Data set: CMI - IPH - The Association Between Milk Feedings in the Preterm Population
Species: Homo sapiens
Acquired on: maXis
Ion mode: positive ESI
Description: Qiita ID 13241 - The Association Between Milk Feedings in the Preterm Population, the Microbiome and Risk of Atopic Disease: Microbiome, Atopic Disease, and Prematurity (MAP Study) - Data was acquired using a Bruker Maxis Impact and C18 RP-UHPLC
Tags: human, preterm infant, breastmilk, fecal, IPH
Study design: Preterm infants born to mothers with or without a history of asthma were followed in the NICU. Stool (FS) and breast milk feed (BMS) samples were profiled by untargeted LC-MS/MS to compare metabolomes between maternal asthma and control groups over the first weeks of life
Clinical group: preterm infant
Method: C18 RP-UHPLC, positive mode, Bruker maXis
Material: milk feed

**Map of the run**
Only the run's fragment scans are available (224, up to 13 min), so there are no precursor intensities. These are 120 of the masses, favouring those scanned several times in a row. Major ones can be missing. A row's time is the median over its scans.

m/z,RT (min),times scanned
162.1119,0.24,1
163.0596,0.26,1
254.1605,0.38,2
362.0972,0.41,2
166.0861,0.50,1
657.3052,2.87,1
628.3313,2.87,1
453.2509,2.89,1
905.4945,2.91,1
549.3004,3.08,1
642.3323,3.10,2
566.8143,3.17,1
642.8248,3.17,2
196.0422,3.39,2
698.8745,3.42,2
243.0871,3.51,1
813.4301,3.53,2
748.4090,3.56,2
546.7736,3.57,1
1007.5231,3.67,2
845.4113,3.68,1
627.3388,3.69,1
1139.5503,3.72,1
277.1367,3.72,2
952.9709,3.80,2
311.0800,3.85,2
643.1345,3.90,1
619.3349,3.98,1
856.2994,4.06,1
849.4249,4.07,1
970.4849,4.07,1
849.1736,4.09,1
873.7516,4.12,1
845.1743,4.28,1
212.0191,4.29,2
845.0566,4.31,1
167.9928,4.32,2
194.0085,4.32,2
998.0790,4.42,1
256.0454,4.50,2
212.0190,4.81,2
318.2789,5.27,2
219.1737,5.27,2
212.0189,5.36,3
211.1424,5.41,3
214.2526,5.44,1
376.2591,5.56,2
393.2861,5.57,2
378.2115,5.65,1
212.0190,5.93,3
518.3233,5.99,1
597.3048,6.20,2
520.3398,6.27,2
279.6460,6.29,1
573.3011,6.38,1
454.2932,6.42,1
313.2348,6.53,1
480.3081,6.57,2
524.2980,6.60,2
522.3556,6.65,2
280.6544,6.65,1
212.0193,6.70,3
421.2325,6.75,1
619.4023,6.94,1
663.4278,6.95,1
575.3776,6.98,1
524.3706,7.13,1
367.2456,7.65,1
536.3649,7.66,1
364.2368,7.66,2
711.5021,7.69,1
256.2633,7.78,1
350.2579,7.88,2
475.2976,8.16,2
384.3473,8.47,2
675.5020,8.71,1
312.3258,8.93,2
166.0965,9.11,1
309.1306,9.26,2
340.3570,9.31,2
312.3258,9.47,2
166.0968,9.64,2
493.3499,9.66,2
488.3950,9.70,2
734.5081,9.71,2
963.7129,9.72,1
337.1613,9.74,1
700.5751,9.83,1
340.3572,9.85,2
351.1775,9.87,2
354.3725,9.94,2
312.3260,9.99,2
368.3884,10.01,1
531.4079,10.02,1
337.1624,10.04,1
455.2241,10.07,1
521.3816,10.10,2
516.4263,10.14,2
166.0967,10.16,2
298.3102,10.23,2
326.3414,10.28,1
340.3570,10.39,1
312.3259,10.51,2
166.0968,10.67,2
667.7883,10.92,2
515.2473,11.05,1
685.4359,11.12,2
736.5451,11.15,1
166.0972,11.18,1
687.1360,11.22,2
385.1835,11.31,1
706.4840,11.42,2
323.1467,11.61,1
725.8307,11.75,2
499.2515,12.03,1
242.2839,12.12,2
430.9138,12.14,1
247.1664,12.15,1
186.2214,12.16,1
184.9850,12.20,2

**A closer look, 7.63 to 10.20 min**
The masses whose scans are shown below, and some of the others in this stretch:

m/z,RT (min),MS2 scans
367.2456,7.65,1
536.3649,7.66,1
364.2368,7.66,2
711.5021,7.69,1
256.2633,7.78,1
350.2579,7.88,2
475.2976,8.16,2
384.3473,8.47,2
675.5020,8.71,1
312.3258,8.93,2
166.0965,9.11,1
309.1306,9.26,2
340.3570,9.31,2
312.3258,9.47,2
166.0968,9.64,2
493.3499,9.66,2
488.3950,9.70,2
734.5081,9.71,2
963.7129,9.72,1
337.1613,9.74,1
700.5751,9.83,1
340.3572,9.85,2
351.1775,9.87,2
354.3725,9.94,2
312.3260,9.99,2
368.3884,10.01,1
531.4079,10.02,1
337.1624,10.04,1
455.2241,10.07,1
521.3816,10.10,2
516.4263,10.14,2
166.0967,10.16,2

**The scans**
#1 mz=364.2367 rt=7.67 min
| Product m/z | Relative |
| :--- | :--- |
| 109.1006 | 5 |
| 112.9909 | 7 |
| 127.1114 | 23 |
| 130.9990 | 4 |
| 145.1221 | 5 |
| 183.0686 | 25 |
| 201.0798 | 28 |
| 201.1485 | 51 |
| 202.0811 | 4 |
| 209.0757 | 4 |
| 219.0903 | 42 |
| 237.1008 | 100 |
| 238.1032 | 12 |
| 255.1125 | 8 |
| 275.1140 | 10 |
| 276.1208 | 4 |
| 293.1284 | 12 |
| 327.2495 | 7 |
Low-mass fragments fit 145.1221 C8H17O2+, 127.1114 C8H15O+.

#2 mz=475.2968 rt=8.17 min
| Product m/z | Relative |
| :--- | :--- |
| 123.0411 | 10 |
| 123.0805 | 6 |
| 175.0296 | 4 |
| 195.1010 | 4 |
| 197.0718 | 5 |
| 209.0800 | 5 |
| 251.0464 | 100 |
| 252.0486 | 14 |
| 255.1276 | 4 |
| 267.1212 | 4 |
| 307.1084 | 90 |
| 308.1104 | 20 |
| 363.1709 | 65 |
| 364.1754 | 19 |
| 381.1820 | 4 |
Likely formula C28H43O4P ([M+H]+, ion C28H44O4P+). Class: Organic phosphoric acids and derivatives.
Assigned peaks: 123.0805: C8H11O+; 251.0464: C12H12O4P+; 307.1084: C16H20O4P+; 363.1709: C20H28O4P+

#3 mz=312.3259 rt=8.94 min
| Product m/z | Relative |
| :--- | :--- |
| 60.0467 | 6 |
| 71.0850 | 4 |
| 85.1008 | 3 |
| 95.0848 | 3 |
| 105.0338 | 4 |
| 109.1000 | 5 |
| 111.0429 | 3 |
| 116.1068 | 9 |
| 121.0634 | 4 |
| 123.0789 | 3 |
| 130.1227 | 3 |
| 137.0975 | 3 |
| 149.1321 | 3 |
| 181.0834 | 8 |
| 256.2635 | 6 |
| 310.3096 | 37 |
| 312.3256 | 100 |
Likely formula C20H41NO ([M+H]+, ion C20H42NO+).

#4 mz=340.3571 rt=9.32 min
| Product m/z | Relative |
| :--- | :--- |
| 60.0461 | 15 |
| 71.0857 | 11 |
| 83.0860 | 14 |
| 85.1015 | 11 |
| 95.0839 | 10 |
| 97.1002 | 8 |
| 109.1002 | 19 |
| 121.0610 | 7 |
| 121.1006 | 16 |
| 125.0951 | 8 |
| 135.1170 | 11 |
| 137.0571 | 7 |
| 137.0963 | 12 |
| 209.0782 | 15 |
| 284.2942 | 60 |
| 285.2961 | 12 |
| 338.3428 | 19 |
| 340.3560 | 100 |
Tentative composition C22H46NO+.
Chance of each structure for C22H45NO [M+H]+: Docosanamide, CCCCCCCCCCCCCCCCCCCCCC(N)=O (0.34); 3-ethyl-3-nitrosoicosane, CCCCCCCCCCCCCCCCCC(CC)(CC)N=O (0.04); something else (0.62)
Assigned peaks: 71.0857: C5H11+; 83.0860: C6H11+; 85.1015: C6H13+; 97.1002: C7H13+; 109.1002: C8H13+; 121.1006: C9H13+; 125.0951: C8H13O+; 135.1170: C10H15+; 284.2942: C18H38NO+; 340.3560: C22H46NO+ (precursor)

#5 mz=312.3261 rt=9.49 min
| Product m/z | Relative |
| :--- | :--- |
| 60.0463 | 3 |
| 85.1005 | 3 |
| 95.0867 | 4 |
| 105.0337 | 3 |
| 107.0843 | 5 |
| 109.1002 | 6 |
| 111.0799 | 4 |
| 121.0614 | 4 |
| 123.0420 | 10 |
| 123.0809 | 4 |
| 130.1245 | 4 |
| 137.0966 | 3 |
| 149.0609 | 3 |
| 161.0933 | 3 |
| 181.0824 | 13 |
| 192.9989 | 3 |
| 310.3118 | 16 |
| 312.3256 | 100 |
Tentative composition C20H42NO+.

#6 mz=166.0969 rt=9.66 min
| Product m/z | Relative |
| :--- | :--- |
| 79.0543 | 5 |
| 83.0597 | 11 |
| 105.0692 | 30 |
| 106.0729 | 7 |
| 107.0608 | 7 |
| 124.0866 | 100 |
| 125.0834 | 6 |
Tentative composition C8H12N3O+.
Assigned peaks: 79.0543: C6H7+; 83.0597: C4H7N2+; 107.0608: C6H7N2+; 124.0866: C6H10N3+

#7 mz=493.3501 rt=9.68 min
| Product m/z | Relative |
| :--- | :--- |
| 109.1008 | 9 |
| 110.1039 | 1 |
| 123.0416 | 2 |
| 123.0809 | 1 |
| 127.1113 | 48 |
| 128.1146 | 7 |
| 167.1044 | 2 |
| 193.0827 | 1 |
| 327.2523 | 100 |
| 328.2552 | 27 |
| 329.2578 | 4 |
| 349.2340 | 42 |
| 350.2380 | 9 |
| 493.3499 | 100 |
Tentative composition C27H50NaO6+.
Assigned peaks: 109.1008: C8H13+; 127.1113: C8H15O+; 327.2523: C19H35O4+; 349.2340: C19H34NaO4+; 493.3499: C27H50NaO6+ (precursor)

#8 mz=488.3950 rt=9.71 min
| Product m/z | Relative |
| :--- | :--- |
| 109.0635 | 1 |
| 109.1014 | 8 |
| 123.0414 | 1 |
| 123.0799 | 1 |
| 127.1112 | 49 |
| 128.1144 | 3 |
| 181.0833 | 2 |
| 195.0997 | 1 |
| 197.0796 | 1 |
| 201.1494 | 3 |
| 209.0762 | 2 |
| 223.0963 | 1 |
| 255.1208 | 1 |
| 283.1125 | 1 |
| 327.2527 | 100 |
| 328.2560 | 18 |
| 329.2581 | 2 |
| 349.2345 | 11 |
Tentative composition C27H54NO6+.
Assigned peaks: 109.1014: C8H13+; 127.1112: C8H15O+; 327.2527: C19H35O4+

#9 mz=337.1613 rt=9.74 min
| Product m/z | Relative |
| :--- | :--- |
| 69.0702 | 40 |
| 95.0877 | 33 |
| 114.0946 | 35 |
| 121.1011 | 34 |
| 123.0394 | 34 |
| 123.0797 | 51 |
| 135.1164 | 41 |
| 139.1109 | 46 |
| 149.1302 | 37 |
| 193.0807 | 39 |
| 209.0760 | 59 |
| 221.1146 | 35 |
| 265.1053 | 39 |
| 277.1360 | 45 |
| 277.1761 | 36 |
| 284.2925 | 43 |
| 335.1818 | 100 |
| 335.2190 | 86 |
Tentative composition C13H25N2O8+. This spectrum alone may not be enough to confirm it.

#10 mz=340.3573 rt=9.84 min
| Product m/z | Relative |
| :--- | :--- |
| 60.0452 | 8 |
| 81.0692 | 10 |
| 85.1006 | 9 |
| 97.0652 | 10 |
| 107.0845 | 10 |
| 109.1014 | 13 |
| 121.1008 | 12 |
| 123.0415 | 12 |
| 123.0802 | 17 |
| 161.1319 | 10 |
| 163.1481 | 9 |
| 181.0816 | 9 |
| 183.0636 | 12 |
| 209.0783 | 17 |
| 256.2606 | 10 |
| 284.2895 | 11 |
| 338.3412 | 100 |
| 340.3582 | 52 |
Ion formula C22H46NO+; adduct and structure open.

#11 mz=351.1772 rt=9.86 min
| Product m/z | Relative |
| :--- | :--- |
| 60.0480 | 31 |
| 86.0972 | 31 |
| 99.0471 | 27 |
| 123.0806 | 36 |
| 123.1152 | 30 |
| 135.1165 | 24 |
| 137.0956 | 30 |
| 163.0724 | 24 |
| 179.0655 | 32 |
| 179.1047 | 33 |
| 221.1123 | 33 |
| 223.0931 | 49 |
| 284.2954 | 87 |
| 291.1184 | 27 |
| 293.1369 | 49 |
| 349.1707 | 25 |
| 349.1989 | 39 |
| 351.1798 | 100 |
Low-mass fragments fit 135.1165 C10H15+, 123.0806 C8H11O+.

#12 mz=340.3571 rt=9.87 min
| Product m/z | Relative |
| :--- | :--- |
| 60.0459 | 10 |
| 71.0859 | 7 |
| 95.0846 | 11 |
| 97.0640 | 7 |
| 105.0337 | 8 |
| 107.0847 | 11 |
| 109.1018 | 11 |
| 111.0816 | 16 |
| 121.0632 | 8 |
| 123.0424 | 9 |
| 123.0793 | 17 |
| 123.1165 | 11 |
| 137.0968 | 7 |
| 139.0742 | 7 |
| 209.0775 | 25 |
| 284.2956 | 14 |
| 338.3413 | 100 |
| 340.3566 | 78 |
Ion formula C22H46NO+; adduct and structure open.

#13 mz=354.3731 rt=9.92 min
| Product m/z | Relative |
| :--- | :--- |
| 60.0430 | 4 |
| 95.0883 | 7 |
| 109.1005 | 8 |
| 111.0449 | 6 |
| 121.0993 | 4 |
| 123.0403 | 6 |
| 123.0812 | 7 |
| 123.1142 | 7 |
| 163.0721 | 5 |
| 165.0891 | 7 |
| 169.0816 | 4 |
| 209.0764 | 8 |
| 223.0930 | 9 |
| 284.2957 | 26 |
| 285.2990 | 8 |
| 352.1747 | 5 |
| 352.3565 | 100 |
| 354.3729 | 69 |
Tentative composition C23H48NO+. This scan alone may not settle the call.

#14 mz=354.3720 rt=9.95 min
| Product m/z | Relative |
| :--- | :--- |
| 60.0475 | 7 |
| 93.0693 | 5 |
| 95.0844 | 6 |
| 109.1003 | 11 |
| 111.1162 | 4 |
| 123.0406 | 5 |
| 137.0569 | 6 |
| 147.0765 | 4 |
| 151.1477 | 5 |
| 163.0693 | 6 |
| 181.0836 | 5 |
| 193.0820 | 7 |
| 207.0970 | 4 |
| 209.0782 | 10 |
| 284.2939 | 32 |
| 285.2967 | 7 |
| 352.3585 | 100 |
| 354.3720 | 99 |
Tentative composition C23H48NO+. This scan alone may not settle the call.

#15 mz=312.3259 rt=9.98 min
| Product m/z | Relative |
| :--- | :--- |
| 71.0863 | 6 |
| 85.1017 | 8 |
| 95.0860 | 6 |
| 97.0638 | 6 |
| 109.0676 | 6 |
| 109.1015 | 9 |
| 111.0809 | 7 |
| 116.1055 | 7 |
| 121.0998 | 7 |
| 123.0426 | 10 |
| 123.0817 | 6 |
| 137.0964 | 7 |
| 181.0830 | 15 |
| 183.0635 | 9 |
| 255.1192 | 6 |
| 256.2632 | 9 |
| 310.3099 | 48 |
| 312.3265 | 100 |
Likely formula C20H41NO ([M+H]+, ion C20H42NO+).

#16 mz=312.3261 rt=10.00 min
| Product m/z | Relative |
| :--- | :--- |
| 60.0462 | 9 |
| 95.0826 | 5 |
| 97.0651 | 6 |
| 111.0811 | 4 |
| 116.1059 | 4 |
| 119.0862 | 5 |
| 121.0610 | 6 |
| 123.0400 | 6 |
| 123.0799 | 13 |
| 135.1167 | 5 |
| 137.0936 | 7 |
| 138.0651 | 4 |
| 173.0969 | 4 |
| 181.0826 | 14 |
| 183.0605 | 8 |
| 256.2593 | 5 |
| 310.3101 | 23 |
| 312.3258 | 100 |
Likely formula C20H41NO ([M+H]+, ion C20H42NO+).

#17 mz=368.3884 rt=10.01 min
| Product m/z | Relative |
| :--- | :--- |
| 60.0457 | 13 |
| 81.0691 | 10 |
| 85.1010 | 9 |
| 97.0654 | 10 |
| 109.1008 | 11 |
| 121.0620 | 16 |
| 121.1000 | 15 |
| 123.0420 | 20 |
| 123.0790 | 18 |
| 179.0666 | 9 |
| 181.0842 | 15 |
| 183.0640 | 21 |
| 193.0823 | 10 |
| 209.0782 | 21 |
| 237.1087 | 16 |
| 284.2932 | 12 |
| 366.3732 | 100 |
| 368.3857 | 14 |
Formula candidates: C24H50NO+ 0.39. Low-mass fragments fit 121.1000 C9H13+, 109.1008 C8H13+, 85.1010 C6H13+, 81.0691 C6H9+.

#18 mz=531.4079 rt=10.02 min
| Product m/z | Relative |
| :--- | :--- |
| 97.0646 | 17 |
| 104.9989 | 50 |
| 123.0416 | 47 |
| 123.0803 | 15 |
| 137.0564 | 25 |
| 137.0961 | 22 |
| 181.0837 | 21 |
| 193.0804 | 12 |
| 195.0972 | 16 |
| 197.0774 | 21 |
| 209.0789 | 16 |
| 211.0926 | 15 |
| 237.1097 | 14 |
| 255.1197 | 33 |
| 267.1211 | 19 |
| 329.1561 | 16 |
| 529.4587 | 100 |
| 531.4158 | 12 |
Ion formula C30H59O5S+; adduct and structure open. This scan alone may not settle the call. Some main peaks are unassigned, so the spectrum may be mixed.

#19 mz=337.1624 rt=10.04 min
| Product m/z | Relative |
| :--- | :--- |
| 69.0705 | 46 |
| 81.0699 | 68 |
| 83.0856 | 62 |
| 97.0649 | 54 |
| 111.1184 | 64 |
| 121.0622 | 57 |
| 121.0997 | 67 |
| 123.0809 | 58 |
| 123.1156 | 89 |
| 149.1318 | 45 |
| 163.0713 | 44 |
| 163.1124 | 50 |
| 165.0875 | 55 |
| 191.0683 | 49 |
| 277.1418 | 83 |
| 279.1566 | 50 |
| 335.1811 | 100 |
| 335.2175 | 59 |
Tentative composition C16H26NaO6+. This spectrum alone may not be enough to confirm it.
Assigned peaks: 69.0705: C5H9+; 81.0699: C6H9+; 83.0856: C6H11+; 97.0649: C6H9O+; 121.0622: C6H10NaO+; 123.0809: C8H11O+; 123.1156: C9H15+; 149.1318: C11H17+; 165.0875: C8H14NaO2+; 191.0683: C9H12NaO3+

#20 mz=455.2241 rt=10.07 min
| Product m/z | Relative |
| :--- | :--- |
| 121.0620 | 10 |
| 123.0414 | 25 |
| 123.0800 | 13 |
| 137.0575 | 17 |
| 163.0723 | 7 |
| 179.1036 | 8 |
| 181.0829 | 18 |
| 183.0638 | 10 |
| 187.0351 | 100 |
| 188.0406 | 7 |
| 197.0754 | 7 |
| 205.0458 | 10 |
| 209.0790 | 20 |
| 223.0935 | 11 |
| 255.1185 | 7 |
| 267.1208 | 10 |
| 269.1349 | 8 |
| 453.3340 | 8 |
Formula candidates: C21H36NaO9+ 0.11.

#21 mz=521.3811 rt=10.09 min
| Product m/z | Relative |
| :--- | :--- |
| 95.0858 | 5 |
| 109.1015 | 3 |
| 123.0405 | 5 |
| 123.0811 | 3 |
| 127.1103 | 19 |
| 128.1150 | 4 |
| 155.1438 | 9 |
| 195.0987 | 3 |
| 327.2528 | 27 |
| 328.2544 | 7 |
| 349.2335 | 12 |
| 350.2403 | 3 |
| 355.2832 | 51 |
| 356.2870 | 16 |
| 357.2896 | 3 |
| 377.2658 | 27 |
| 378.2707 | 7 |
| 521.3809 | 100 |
Tentative composition C29H54NaO6+.
Assigned peaks: 95.0858: C7H11+; 109.1015: C8H13+; 123.0405: C5H8NaO2+; 195.0987: C9H16NaO3+; 327.2528: C19H35O4+; 349.2335: C19H34NaO4+; 355.2832: C21H39O4+; 377.2658: C21H38NaO4+; 521.3809: C29H54NaO6+ (precursor)

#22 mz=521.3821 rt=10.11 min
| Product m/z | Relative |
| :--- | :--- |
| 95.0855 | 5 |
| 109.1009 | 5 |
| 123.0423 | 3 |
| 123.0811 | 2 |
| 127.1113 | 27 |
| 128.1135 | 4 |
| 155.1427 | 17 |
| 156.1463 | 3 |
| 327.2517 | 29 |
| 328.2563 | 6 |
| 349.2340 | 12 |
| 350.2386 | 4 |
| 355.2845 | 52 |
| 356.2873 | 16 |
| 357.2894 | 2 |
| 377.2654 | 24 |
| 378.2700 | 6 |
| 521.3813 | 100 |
Tentative composition C29H54NaO6+.
Assigned peaks: 95.0855: C7H11+; 109.1009: C8H13+; 127.1113: C8H15O+; 155.1427: C10H19O+; 327.2517: C19H35O4+; 349.2340: C19H34NaO4+; 355.2845: C21H39O4+; 377.2654: C21H38NaO4+; 521.3813: C29H54NaO6+ (precursor)

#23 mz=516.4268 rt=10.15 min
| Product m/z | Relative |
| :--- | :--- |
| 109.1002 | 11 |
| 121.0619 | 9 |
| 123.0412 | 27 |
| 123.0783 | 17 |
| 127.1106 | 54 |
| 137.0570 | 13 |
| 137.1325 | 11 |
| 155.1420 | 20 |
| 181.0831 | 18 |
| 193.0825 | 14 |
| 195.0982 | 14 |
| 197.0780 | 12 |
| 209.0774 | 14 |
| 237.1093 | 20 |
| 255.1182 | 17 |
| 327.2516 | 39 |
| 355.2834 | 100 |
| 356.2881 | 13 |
Likely formula C29H54O6 ([M+NH4]+, ion C29H58NO6+). This scan alone may not settle the call.
Assigned peaks: 109.1002: C8H13+; 127.1106: C8H15O+; 137.1325: C10H17+; 155.1420: C10H19O+; 327.2516: C19H35O4+; 355.2834: C21H39O4+

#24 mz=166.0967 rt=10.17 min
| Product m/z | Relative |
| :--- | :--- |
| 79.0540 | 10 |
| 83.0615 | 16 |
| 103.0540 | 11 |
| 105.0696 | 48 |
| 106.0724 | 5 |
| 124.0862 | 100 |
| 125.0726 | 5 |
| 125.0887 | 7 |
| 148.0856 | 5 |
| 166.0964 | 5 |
Tentative composition C8H12N3O+.
Assigned peaks: 79.0540: C6H7+; 124.0862: C6H10N3+; 148.0856: C8H10N3+; 166.0964: C8H12N3O+ (precursor)

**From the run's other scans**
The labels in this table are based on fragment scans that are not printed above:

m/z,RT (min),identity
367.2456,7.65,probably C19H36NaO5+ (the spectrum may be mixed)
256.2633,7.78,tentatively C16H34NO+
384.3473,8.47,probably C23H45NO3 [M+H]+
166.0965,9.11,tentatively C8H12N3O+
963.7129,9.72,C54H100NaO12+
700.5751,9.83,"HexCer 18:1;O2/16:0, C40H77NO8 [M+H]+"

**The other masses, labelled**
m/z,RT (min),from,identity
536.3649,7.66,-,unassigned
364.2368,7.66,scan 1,unassigned
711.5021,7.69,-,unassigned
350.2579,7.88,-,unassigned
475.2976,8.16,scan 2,probably C28H43O4P [M+H]+
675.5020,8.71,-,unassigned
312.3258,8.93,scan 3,probably C20H41NO [M+H]+
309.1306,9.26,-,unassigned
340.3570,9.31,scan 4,tentatively C22H46NO+
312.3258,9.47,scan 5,tentatively C20H42NO+
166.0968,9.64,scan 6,tentatively C8H12N3O+
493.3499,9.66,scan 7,tentatively C27H50NaO6+
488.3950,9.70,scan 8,tentatively C27H54NO6+
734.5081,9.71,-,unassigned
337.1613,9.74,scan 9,tentatively C13H25N2O8+
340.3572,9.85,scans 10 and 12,probably C22H46NO+
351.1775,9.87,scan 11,unassigned
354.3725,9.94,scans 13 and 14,tentatively C23H48NO+
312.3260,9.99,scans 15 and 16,probably C20H41NO [M+H]+
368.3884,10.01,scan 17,unassigned
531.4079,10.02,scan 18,probably C30H59O5S+ (the spectrum may be mixed)
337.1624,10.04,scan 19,tentatively C16H26NaO6+
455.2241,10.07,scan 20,unassigned
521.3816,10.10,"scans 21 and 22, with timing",probably [M+Na]+ of the molecule that gives 516.4263 (C29H54O6)
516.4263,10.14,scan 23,probably C29H54O6 [M+NH4]+
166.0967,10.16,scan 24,tentatively C8H12N3O+

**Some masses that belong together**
- At 10.14 min, 2 masses probably come from one molecule, C29H54O6: 516.4263 [M+NH4]+ and 521.3816 [M+Na]+.